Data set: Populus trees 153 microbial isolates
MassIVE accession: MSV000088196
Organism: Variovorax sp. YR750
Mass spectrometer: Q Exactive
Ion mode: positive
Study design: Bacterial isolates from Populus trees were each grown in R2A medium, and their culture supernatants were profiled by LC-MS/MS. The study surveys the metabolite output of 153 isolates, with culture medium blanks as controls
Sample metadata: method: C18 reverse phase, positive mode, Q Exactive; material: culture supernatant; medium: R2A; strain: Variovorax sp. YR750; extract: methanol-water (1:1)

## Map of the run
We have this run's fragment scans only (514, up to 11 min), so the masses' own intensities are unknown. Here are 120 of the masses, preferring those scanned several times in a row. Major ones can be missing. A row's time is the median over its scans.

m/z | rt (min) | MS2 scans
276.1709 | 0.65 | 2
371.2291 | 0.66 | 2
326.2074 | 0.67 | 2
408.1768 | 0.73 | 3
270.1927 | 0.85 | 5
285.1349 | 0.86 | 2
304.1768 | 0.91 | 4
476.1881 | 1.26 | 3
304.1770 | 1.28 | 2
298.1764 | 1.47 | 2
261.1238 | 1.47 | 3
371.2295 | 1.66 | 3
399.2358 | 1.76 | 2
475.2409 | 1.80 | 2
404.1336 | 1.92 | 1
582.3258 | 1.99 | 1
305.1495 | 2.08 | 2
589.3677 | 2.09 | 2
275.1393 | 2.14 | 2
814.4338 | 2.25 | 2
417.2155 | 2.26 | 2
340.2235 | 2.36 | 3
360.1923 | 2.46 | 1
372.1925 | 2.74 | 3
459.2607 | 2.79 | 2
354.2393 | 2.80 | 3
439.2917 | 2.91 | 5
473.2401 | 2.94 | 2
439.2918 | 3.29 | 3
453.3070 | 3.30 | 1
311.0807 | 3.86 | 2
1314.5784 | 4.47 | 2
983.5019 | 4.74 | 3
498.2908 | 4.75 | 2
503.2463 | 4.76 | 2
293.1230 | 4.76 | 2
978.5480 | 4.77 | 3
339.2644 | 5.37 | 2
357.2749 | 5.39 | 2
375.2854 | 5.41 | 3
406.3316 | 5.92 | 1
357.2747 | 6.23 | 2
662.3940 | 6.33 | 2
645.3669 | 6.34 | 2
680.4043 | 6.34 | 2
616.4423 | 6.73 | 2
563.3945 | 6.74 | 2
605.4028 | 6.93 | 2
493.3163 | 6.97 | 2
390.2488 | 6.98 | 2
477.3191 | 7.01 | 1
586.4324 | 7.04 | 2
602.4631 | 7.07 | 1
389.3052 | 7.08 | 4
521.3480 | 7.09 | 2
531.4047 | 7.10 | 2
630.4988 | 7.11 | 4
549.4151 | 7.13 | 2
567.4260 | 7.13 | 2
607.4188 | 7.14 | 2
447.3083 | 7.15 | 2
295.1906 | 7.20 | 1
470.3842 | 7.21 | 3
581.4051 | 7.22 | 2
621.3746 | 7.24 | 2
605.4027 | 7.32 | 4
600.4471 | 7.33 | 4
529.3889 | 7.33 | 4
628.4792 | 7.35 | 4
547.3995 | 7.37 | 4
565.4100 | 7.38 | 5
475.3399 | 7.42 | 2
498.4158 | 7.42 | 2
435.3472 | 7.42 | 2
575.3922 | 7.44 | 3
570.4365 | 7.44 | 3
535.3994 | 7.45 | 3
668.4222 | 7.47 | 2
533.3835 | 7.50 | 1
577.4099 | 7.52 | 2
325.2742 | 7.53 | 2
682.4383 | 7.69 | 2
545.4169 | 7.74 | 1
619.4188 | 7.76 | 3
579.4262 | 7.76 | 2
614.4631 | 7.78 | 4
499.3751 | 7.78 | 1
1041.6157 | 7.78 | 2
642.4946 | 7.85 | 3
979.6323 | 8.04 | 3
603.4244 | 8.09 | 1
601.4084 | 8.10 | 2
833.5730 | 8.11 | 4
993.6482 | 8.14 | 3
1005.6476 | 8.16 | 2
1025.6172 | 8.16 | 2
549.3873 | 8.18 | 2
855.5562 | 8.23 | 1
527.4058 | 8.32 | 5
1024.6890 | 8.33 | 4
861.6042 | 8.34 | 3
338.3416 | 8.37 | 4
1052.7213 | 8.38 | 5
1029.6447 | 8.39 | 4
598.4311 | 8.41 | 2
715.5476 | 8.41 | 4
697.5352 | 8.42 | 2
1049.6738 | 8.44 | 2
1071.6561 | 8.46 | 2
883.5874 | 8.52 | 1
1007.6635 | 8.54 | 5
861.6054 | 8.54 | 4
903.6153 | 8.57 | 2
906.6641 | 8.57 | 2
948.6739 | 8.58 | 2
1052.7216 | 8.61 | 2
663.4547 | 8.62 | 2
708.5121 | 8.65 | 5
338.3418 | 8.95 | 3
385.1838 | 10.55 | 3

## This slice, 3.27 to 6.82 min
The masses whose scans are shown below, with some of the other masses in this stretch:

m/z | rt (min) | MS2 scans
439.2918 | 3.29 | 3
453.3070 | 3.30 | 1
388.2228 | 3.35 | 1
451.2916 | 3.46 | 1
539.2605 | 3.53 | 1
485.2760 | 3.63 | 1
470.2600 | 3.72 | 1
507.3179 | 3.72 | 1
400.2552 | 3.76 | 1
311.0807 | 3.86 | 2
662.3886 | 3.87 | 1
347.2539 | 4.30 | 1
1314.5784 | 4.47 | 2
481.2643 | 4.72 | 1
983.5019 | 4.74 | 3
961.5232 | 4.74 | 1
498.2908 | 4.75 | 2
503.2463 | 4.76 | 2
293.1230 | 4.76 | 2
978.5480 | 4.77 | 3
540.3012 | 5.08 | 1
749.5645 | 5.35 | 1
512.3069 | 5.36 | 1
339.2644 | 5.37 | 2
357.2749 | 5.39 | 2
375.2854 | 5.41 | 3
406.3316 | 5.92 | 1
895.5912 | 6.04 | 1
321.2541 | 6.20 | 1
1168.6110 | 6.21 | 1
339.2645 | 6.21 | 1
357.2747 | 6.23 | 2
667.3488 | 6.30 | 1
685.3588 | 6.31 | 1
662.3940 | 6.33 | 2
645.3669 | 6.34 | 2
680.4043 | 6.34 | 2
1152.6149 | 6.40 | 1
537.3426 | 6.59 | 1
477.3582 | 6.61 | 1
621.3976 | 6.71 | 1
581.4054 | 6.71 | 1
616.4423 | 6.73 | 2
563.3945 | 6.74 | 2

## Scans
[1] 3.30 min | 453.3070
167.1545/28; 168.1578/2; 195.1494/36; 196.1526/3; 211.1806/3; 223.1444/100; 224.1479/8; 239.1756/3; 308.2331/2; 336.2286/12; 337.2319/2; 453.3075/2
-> Likely formula C23H40N4O5 ([M+H]+, ion C23H41N4O5+). (p = 0.73).
Peak formulas, by exact mass: 167.1545 = C10H19N2+ | 195.1494 = C11H19N2O+ | 223.1444 = C12H19N2O2+ | 336.2286 = C18H30N3O3+ | 453.3075 = C23H41N4O5+ (precursor)

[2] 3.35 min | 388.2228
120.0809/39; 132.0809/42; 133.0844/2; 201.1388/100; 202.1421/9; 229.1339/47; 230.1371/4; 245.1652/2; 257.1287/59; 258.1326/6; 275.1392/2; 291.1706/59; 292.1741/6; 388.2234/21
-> Likely formula C21H29N3O4 ([M+H]+, ion C21H30N3O4+). (p = 0.87). Class: Carboxylic acids and derivatives.
Peak formulas, by exact mass: 120.0809 = C8H10N+ | 132.0809 = C9H10N+ | 201.1388 = C13H17N2+ | 229.1339 = C14H17N2O+ | 257.1287 = C15H17N2O2+ | 291.1706 = C16H23N2O3+ loss of C5H7NO | 388.2234 = C21H30N3O4+ (precursor)

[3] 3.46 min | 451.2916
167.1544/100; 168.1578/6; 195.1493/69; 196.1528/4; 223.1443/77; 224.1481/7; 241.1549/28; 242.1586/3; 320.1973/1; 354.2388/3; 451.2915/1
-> Ion formula probably C23H39N4O5+. (p = 0.73).
Peak formulas, by exact mass: 167.1544 = C10H19N2+ | 195.1493 = C11H19N2O+ | 223.1443 = C12H19N2O2+ | 241.1549 = C12H21N2O3+ | 451.2915 = C23H39N4O5+ (precursor)

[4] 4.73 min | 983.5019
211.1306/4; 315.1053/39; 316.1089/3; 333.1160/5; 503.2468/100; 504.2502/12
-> Ion formula probably C44H80NaO22+. (p = 0.85). Class: Fatty Acyls.
Peak formulas, by exact mass: 315.1053 = C12H20NaO8+ | 333.1160 = C12H22NaO9+ | 503.2468 = C22H40NaO11+

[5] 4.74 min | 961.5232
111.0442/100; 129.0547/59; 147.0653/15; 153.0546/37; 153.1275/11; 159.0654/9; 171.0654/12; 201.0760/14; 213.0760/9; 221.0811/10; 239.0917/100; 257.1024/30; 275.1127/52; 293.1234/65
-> Likely formula C22H40O11 ([2M+H]+, ion C44H81O22+). This ion alone may not settle the call. (p = 0.79).
Peak formulas, by exact mass: 111.0442 = C6H7O2+ | 129.0547 = C6H9O3+ | 147.0653 = C6H11O4+ | 153.0546 = C8H9O3+ | 153.1275 = C10H17O+ | 159.0654 = C7H11O4+ | 171.0654 = C8H11O4+ | 201.0760 = C9H13O5+ | 213.0760 = C10H13O5+ | 221.0811 = C12H13O4+ | 239.0917 = C12H15O5+ | 257.1024 = C12H17O6+ | 275.1127 = C12H19O7+ | 293.1234 = C12H21O8+

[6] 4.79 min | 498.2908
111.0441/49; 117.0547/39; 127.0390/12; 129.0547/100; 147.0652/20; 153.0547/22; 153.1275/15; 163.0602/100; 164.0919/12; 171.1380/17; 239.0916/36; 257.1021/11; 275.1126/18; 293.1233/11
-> Comes out with scan 5, and together they fit one molecule, C22H40O11, as [2M+H]+ there and [M+NH4]+ here. Tentatively CCCCCCCC(CC(=O)O)OC1OC(C)C(O)C(O)C1OC1OC(C)C(O)C(O)C1O or a related isomer (C22H40O11, [M+NH4]+). (p = 0.51).
Chance of each structure for C22H40O11 [M+NH4]+: CCCCCCCC(CC(=O)O)OC1OC(C)C(O)C(O)C1OC1OC(C)C(O)C(O)C1O (0.27) | other (0.73)
Peak formulas, by exact mass: 111.0441 = C6H7O2+ | 117.0547 = C5H9O3+ | 127.0390 = C6H7O3+ | 129.0547 = C6H9O3+ | 147.0652 = C6H11O4+ | 153.0547 = C8H9O3+ | 153.1275 = C10H17O+ | 163.0602 = C6H11O5+ | 164.0919 = C6H14NO4+ | 171.1380 = C10H19O2+ | 239.0916 = C12H15O5+ | 257.1021 = C12H17O6+ | 293.1233 = C12H21O8+

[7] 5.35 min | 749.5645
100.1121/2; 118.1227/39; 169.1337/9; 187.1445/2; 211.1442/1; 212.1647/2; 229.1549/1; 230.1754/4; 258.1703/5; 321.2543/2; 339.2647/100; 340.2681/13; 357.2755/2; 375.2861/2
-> The ion is C38H77N4O10+. (p = 0.95). Class: Carboxylic acids and derivatives.
Peak formulas, by exact mass: 118.1227 = C6H16NO+ | 169.1337 = C9H17N2O+ | 258.1703 = C13H24NO4+ | 339.2647 = C19H35N2O3+

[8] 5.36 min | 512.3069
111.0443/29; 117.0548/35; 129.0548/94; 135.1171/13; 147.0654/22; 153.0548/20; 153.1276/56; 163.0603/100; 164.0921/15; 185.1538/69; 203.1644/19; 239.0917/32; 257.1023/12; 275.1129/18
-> Likely formula C23H42O11 ([M+NH4]+, ion C23H46NO11+). (p = 1.00). Class: Fatty Acyls.
Peak formulas, by exact mass: 111.0443 = C6H7O2+ | 117.0548 = C5H9O3+ | 129.0548 = C6H9O3+ | 135.1171 = C10H15+ | 147.0654 = C6H11O4+ | 153.0548 = C8H9O3+ | 153.1276 = C10H17O+ | 163.0603 = C6H11O5+ | 164.0921 = C6H14NO4+ | 185.1538 = C11H21O2+ | 203.1644 = C11H23O3+ | 239.0917 = C12H15O5+ | 257.1023 = C12H17O6+ | 275.1129 = C12H19O7+

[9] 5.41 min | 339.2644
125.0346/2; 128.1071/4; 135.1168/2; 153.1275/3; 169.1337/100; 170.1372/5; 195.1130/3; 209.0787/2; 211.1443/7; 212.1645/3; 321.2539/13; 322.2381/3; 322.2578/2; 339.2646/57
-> The ion is C19H35N2O3+. (p = 1.00).
Peak formulas, by exact mass: 128.1071 = C7H14NO+ | 169.1337 = C9H17N2O+ | 211.1443 = C11H19N2O2+ | 321.2539 = C19H33N2O2+ loss of H2O | 339.2646 = C19H35N2O3+ (precursor)

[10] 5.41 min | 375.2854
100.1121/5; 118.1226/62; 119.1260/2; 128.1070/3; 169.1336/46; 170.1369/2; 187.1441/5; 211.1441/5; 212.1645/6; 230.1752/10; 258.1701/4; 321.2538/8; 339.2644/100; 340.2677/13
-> Likely formula C19H38N2O5 ([M+H]+, ion C19H39N2O5+). (p = 0.97). Class: Carboxylic acids and derivatives.
Chance of each structure for C19H38N2O5 [M+H]+: CCCCCCCC(O)CC(=O)NC(CO)C(=O)NC(CO)CC(C)C (0.44) | other (0.56)
Peak formulas, by exact mass: 100.1121 = C6H14N+ | 118.1226 = C6H16NO+ | 169.1336 = C9H17N2O+ | 187.1441 = C9H19N2O2+ | 212.1645 = C12H22NO2+ | 230.1752 = C12H24NO3+ | 321.2538 = C19H33N2O2+ loss of 3 H2O | 339.2644 = C19H35N2O3+ loss of 2 H2O

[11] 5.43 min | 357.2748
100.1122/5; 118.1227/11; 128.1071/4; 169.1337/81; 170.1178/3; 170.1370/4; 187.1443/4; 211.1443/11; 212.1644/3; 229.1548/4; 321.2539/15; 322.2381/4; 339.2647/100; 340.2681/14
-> Likely formula C19H36N2O4 ([M+H]+, ion C19H37N2O4+). (p = 0.88).
Peak formulas, by exact mass: 100.1122 = C6H14N+ | 118.1227 = C6H16NO+ | 169.1337 = C9H17N2O+ | 211.1443 = C11H19N2O2+ | 321.2539 = C19H33N2O2+ loss of 2 H2O | 339.2647 = C19H35N2O3+ loss of H2O

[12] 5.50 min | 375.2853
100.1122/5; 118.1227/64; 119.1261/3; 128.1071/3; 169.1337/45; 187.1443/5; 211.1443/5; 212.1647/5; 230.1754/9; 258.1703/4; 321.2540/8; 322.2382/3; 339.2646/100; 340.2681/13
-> Likely formula C19H38N2O5 ([M+H]+, ion C19H39N2O5+). (p = 0.97). Class: Carboxylic acids and derivatives.
Chance of each structure for C19H38N2O5 [M+H]+: CCCCCCCC(O)CC(=O)NC(CO)C(=O)NC(CO)CC(C)C (0.44) | other (0.56)
Peak formulas, by exact mass: 100.1122 = C6H14N+ | 118.1227 = C6H16NO+ | 169.1337 = C9H17N2O+ | 187.1443 = C9H19N2O2+ | 212.1647 = C12H22NO2+ | 230.1754 = C12H24NO3+ | 258.1703 = C13H24NO4+ | 321.2540 = C19H33N2O2+ loss of 3 H2O | 339.2646 = C19H35N2O3+ loss of 2 H2O

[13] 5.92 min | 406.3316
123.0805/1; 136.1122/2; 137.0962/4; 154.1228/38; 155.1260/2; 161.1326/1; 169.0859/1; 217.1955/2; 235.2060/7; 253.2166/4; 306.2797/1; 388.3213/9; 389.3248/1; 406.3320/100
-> The ion is C25H44NO3+. (p = 0.99).
Peak formulas, by exact mass: 136.1122 = C9H14N+ | 137.0962 = C9H13O+ | 154.1228 = C9H16NO+ | 217.1955 = C16H25+ | 235.2060 = C16H27O+ | 253.2166 = C16H29O2+ | 388.3213 = C25H42NO2+ loss of H2O | 406.3320 = C25H44NO3+ (precursor)

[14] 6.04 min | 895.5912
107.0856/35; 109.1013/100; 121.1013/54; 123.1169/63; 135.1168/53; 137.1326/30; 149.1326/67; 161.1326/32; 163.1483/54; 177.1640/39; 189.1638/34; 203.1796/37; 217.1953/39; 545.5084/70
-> Low-mass fragments fit 163.1483 C12H19+, 161.1326 C12H17+, 149.1326 C11H17+, 137.1326 C10H17+, 135.1168 C10H15+, 123.1169 C9H15+, 121.1013 C9H13+, 109.1013 C8H13+, 107.0856 C8H11+.

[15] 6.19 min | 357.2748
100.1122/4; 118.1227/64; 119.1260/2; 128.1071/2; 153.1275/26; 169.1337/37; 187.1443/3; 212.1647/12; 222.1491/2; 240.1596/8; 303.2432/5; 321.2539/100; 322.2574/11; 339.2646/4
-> [M+H]+ of C19H36N2O4; best candidate, uncertain: CCCCCCCC=CC(=O)NC(CO)C(=O)NC(CO)CC(C)C. (p = 0.63). Class: Carboxylic acids and derivatives.
Chance of each structure for C19H36N2O4 [M+H]+: CCCCCCCC=CC(=O)NC(CO)C(=O)NC(CO)CC(C)C (0.63) | other (0.37)
Peak formulas, by exact mass: 118.1227 = C6H16NO+ | 153.1275 = C10H17O+ | 169.1337 = C9H17N2O+ | 212.1647 = C12H22NO2+ | 240.1596 = C13H22NO3+ | 303.2432 = C19H31N2O+ loss of 3 H2O | 321.2539 = C19H33N2O2+ loss of 2 H2O | 339.2646 = C19H35N2O3+ loss of H2O

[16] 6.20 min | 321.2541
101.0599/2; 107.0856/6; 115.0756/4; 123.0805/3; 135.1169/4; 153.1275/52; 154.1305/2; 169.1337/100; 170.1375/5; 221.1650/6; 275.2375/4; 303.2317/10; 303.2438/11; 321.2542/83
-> Comes out with scan 15, and together they fit one molecule, C19H36N2O4, as [M+H]+ there and [M+H-2H2O]+ here. That would make the ion C19H33N2O2+.
Peak formulas, by exact mass: 107.0856 = C8H11+ | 135.1169 = C10H15+ | 153.1275 = C10H17O+ | 169.1337 = C9H17N2O+ | 221.1650 = C13H21N2O+ | 303.2438 = C19H31N2O+ loss of H2O | 321.2542 = C19H33N2O2+ (precursor)

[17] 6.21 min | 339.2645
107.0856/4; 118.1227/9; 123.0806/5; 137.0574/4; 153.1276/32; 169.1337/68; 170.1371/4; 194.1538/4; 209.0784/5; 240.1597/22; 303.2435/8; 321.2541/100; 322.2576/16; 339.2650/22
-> Elutes with scan 15, and together they fit one molecule, C19H36N2O4, as [M+H]+ there and [M+H-H2O]+ here. So this ion is probably C19H35N2O3+.
Peak formulas, by exact mass: 107.0856 = C8H11+ | 118.1227 = C6H16NO+ | 123.0806 = C8H11O+ | 153.1276 = C10H17O+ | 169.1337 = C9H17N2O+ | 240.1597 = C13H22NO3+ loss of C6H13N | 303.2435 = C19H31N2O+ loss of 2 H2O | 321.2541 = C19H33N2O2+ loss of H2O | 339.2650 = C19H35N2O3+ (precursor)

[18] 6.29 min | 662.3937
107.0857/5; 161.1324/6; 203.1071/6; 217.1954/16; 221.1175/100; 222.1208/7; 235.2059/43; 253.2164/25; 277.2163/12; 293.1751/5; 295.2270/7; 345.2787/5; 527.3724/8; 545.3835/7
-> Low-mass fragments fit 161.1324 C12H17+, 107.0857 C8H11+.

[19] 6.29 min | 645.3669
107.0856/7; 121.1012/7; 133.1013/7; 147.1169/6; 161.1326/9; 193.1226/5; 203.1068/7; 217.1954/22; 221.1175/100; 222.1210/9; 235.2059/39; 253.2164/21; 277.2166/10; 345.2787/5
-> Low-mass fragments fit 161.1326 C12H17+, 147.1169 C11H15+, 133.1013 C10H13+, 121.1012 C9H13+, 107.0856 C8H11+.

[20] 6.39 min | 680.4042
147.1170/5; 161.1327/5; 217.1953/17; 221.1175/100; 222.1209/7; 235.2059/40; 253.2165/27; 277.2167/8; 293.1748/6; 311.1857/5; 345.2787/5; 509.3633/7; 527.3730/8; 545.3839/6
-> Low-mass fragments fit 161.1327 C12H17+, 147.1170 C11H15+.

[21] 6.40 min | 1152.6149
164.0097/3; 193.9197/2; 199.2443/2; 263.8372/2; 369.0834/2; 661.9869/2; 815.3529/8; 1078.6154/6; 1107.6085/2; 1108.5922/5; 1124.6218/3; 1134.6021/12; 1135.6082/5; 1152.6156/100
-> Ion formula probably C52H86N11O18+. (p = 0.68).
Peak formulas, by exact mass: 815.3529 = C32H51N10O15+ | 1078.6154 = C50H84N11O15+ loss of C2H2O3 | 1108.5922 = C50H82N11O17+ loss of C2H4O | 1124.6218 = C51H86N11O17+ loss of CO | 1134.6021 = C52H84N11O17+ loss of H2O | 1152.6156 = C52H86N11O18+ (precursor)

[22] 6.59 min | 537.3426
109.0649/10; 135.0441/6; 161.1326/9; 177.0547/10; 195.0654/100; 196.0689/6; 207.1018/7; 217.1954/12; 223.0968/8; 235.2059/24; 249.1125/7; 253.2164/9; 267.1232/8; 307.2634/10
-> Ion formula probably C30H49O8+. (p = 0.88).
Peak formulas, by exact mass: 109.0649 = C7H9O+ | 135.0441 = C8H7O2+ | 161.1326 = C12H17+ | 177.0547 = C10H9O3+ | 195.0654 = C10H11O4+ | 207.1018 = C12H15O3+ | 217.1954 = C16H25+ | 223.0968 = C12H15O4+ | 235.2059 = C16H27O+ | 249.1125 = C14H17O4+ | 253.2164 = C16H29O2+ | 267.1232 = C14H19O5+ | 307.2634 = C20H35O2+

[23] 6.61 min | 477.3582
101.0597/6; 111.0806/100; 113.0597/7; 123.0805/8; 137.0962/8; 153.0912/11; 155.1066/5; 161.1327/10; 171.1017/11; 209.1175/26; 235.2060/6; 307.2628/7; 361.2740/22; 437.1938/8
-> Ion formula probably C29H49O5+. (p = 0.84).
Peak formulas, by exact mass: 101.0597 = C5H9O2+ | 111.0806 = C7H11O+ | 113.0597 = C6H9O2+ | 123.0805 = C8H11O+ | 137.0962 = C9H13O+ | 153.0912 = C9H13O2+ | 155.1066 = C9H15O2+ | 161.1327 = C12H17+ | 171.1017 = C9H15O3+ | 209.1175 = C12H17O3+ | 235.2060 = C16H27O+ | 307.2628 = C20H35O2+ | 361.2740 = C23H37O3+

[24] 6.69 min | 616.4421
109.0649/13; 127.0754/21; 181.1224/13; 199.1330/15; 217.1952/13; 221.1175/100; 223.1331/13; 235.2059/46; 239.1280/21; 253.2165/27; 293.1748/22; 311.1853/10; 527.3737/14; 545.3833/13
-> Likely formula C33H58O9 ([M+NH4]+, ion C33H62NO9+). (p = 0.95).
Peak formulas, by exact mass: 109.0649 = C7H9O+ | 127.0754 = C7H11O2+ | 181.1224 = C11H17O2+ | 199.1330 = C11H19O3+ | 217.1952 = C16H25+ | 221.1175 = C13H17O3+ | 223.1331 = C13H19O3+ | 235.2059 = C16H27O+ | 239.1280 = C13H19O4+ | 253.2165 = C16H29O2+ | 293.1748 = C17H25O4+ | 311.1853 = C17H27O5+ | 527.3737 = C33H51O5+ | 545.3833 = C33H53O6+

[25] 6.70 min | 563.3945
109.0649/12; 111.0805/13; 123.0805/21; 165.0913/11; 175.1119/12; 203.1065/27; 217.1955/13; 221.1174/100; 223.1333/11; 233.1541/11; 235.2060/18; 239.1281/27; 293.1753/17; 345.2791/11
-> Elutes with scan 24, and together they fit one molecule, C33H58O9, as [M+NH4]+ there and [M+H-2H2O]+ here. So this ion is probably C33H55O7+.
Peak formulas, by exact mass: 109.0649 = C7H9O+ | 111.0805 = C7H11O+ | 123.0805 = C8H11O+ | 165.0913 = C10H13O2+ | 175.1119 = C12H15O+ | 203.1065 = C13H15O2+ | 217.1955 = C16H25+ | 221.1174 = C13H17O3+ | 223.1333 = C13H19O3+ | 233.1541 = C15H21O2+ | 235.2060 = C16H27O+ | 239.1281 = C13H19O4+ | 293.1753 = C17H25O4+ | 345.2791 = C23H37O2+

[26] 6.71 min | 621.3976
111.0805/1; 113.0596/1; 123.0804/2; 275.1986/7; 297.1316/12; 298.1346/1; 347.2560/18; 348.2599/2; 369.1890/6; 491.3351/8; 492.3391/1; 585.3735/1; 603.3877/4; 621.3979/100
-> Comes out with scan 24, and the two masses fit one molecule, C33H58O9, as [M+NH4]+ there and [M+Na]+ here. That would make the ion C33H58NaO9+.
Peak formulas, by exact mass: 111.0805 = C7H11O+ | 113.0596 = C6H9O2+ | 123.0804 = C8H11O+ | 275.1986 = C16H28NaO2+ | 297.1316 = C13H22NaO6+ | 347.2560 = C20H36NaO3+ | 369.1890 = C17H30NaO7+ | 491.3351 = C27H48NaO6+ | 603.3877 = C33H56NaO8+ loss of H2O | 621.3979 = C33H58NaO9+ (precursor)

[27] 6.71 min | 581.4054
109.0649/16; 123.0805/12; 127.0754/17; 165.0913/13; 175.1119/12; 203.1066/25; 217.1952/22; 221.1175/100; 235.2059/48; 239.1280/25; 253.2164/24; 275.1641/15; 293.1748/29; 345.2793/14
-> Comes out with scan 24, and the two masses fit one molecule, C33H58O9, as [M+NH4]+ there and [M+H-H2O]+ here. The ion is then C33H57O8+.
Peak formulas, by exact mass: 109.0649 = C7H9O+ | 123.0805 = C8H11O+ | 127.0754 = C7H11O2+ | 165.0913 = C10H13O2+ | 175.1119 = C12H15O+ | 203.1066 = C13H15O2+ | 217.1952 = C16H25+ | 221.1175 = C13H17O3+ | 235.2059 = C16H27O+ | 239.1280 = C13H19O4+ | 253.2164 = C16H29O2+ | 275.1641 = C17H23O3+ | 293.1748 = C17H25O4+ | 345.2793 = C23H37O2+

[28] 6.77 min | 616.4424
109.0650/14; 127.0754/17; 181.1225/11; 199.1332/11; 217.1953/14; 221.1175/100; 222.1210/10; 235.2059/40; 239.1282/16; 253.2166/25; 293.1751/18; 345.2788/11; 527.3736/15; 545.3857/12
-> Likely formula C33H58O9 ([M+NH4]+, ion C33H62NO9+). (p = 0.95).
Peak formulas, by exact mass: 109.0650 = C7H9O+ | 127.0754 = C7H11O2+ | 181.1225 = C11H17O2+ | 199.1332 = C11H19O3+ | 217.1953 = C16H25+ | 221.1175 = C13H17O3+ | 235.2059 = C16H27O+ | 239.1282 = C13H19O4+ | 253.2166 = C16H29O2+ | 293.1751 = C17H25O4+ | 527.3736 = C33H51O5+ | 545.3857 = C33H53O6+

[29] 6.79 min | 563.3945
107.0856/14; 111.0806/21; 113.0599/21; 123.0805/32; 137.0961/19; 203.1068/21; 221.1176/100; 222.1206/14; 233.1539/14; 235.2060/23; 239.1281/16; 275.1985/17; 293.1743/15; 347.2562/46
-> Appears at about the same time as scan 24, and the two masses fit one molecule, C33H58O9, as [M+NH4]+ there and [M+H-2H2O]+ here. So this ion is probably C33H55O7+.
Peak formulas, by exact mass: 107.0856 = C8H11+ | 111.0806 = C7H11O+ | 113.0599 = C6H9O2+ | 123.0805 = C8H11O+ | 137.0961 = C9H13O+ | 203.1068 = C13H15O2+ | 221.1176 = C13H17O3+ | 233.1539 = C15H21O2+ | 235.2060 = C16H27O+ | 239.1281 = C13H19O4+ | 293.1743 = C17H25O4+

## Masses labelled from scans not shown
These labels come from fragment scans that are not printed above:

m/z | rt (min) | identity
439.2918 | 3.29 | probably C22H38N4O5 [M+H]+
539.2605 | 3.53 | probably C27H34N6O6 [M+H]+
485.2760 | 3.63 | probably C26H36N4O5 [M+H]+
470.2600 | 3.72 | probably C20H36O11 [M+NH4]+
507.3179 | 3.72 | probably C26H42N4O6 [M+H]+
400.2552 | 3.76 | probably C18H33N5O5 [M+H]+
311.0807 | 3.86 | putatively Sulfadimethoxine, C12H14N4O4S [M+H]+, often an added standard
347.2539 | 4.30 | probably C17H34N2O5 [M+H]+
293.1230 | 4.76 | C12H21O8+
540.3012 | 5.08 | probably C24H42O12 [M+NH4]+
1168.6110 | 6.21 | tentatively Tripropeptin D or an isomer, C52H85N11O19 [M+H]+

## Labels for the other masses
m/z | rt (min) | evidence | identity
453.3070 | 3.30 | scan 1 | probably C23H40N4O5 [M+H]+
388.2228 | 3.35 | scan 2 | probably C21H29N3O4 [M+H]+
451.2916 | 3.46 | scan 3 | tentatively C23H39N4O5+
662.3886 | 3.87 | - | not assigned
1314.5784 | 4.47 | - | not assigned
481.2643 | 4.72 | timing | probably [M+H]+ of the molecule that gives 498.2908 (C22H40O11)
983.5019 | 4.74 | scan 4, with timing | probably [2M+Na]+ of the molecule that gives 498.2908 (C22H40O11)
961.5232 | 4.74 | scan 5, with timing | probably [2M+H]+ of the molecule that gives 498.2908 (C22H40O11)
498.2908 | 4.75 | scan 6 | tentatively CCCCCCCC(CC(=O)O)OC1OC(C)C(O)C(O)C1OC1OC(C)C(O)C(O)C1O or an isomer, C22H40O11 [M+NH4]+
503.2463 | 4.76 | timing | probably [M+Na]+ of the molecule that gives 498.2908 (C22H40O11)
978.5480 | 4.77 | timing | probably [2M+NH4]+ of the molecule that gives 498.2908 (C22H40O11)
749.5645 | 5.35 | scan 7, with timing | probably [2M+H]+ of the molecule that gives 375.2854 (C19H38N2O5)
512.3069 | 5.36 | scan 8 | probably C23H42O11 [M+NH4]+
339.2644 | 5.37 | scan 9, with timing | probably [M+H-2H2O]+ of the molecule that gives 375.2854 (C19H38N2O5)
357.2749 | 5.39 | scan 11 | probably C19H36N2O4 [M+H]+
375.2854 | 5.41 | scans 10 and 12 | probably C19H38N2O5 [M+H]+
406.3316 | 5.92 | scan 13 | C25H44NO3+
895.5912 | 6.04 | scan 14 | not assigned
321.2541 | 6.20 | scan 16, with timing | probably [M+H-2H2O]+ of the molecule that gives 357.2747 (tentatively CCCCCCCC=CC(=O)NC(CO)C(=O)NC(CO)CC(C)C)
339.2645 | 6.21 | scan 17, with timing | probably [M+H-H2O]+ of the molecule that gives 357.2747 (tentatively CCCCCCCC=CC(=O)NC(CO)C(=O)NC(CO)CC(C)C)
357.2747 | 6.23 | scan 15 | tentatively CCCCCCCC=CC(=O)NC(CO)C(=O)NC(CO)CC(C)C, C19H36N2O4 [M+H]+
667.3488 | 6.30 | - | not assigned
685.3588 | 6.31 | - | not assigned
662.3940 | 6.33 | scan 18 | not assigned
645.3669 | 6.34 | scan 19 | not assigned
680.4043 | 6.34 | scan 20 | not assigned
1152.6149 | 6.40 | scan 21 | tentatively C52H86N11O18+
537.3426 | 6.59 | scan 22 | tentatively C30H49O8+
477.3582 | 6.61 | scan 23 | tentatively C29H49O5+
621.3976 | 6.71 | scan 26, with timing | probably [M+Na]+ of the molecule that gives 616.4423 (C33H58O9)
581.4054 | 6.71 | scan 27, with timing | probably [M+H-H2O]+ of the molecule that gives 616.4423 (C33H58O9)
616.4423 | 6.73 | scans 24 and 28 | probably C33H58O9 [M+NH4]+
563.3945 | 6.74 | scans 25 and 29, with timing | probably [M+H-2H2O]+ of the molecule that gives 616.4423 (C33H58O9)

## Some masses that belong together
- At 4.75 min, 6 masses probably come from one molecule, tentatively CCCCCCCC(CC(=O)O)OC1OC(C)C(O)C(O)C1OC1OC(C)C(O)C(O)C1O or an isomer (C22H40O11): 498.2908 [M+NH4]+, 481.2643 [M+H]+, 503.2463 [M+Na]+, 961.5232 [2M+H]+, 983.5019 [2M+Na]+ and 978.5480 [2M+NH4]+.
- At 5.41 min, 3 masses probably come from one molecule, C19H38N2O5: 375.2854 [M+H]+, 339.2644 [M+H-2H2O]+ and 749.5645 [2M+H]+.
- At 6.23 min, 3 masses probably come from one molecule, tentatively CCCCCCCC=CC(=O)NC(CO)C(=O)NC(CO)CC(C)C (C19H36N2O4): 357.2747 [M+H]+, 339.2645 [M+H-H2O]+ and 321.2541 [M+H-2H2O]+.
- At 6.73 min, 4 masses probably come from one molecule, C33H58O9: 616.4423 [M+NH4]+, 621.3976 [M+Na]+, 581.4054 [M+H-H2O]+ and 563.3945 [M+H-2H2O]+.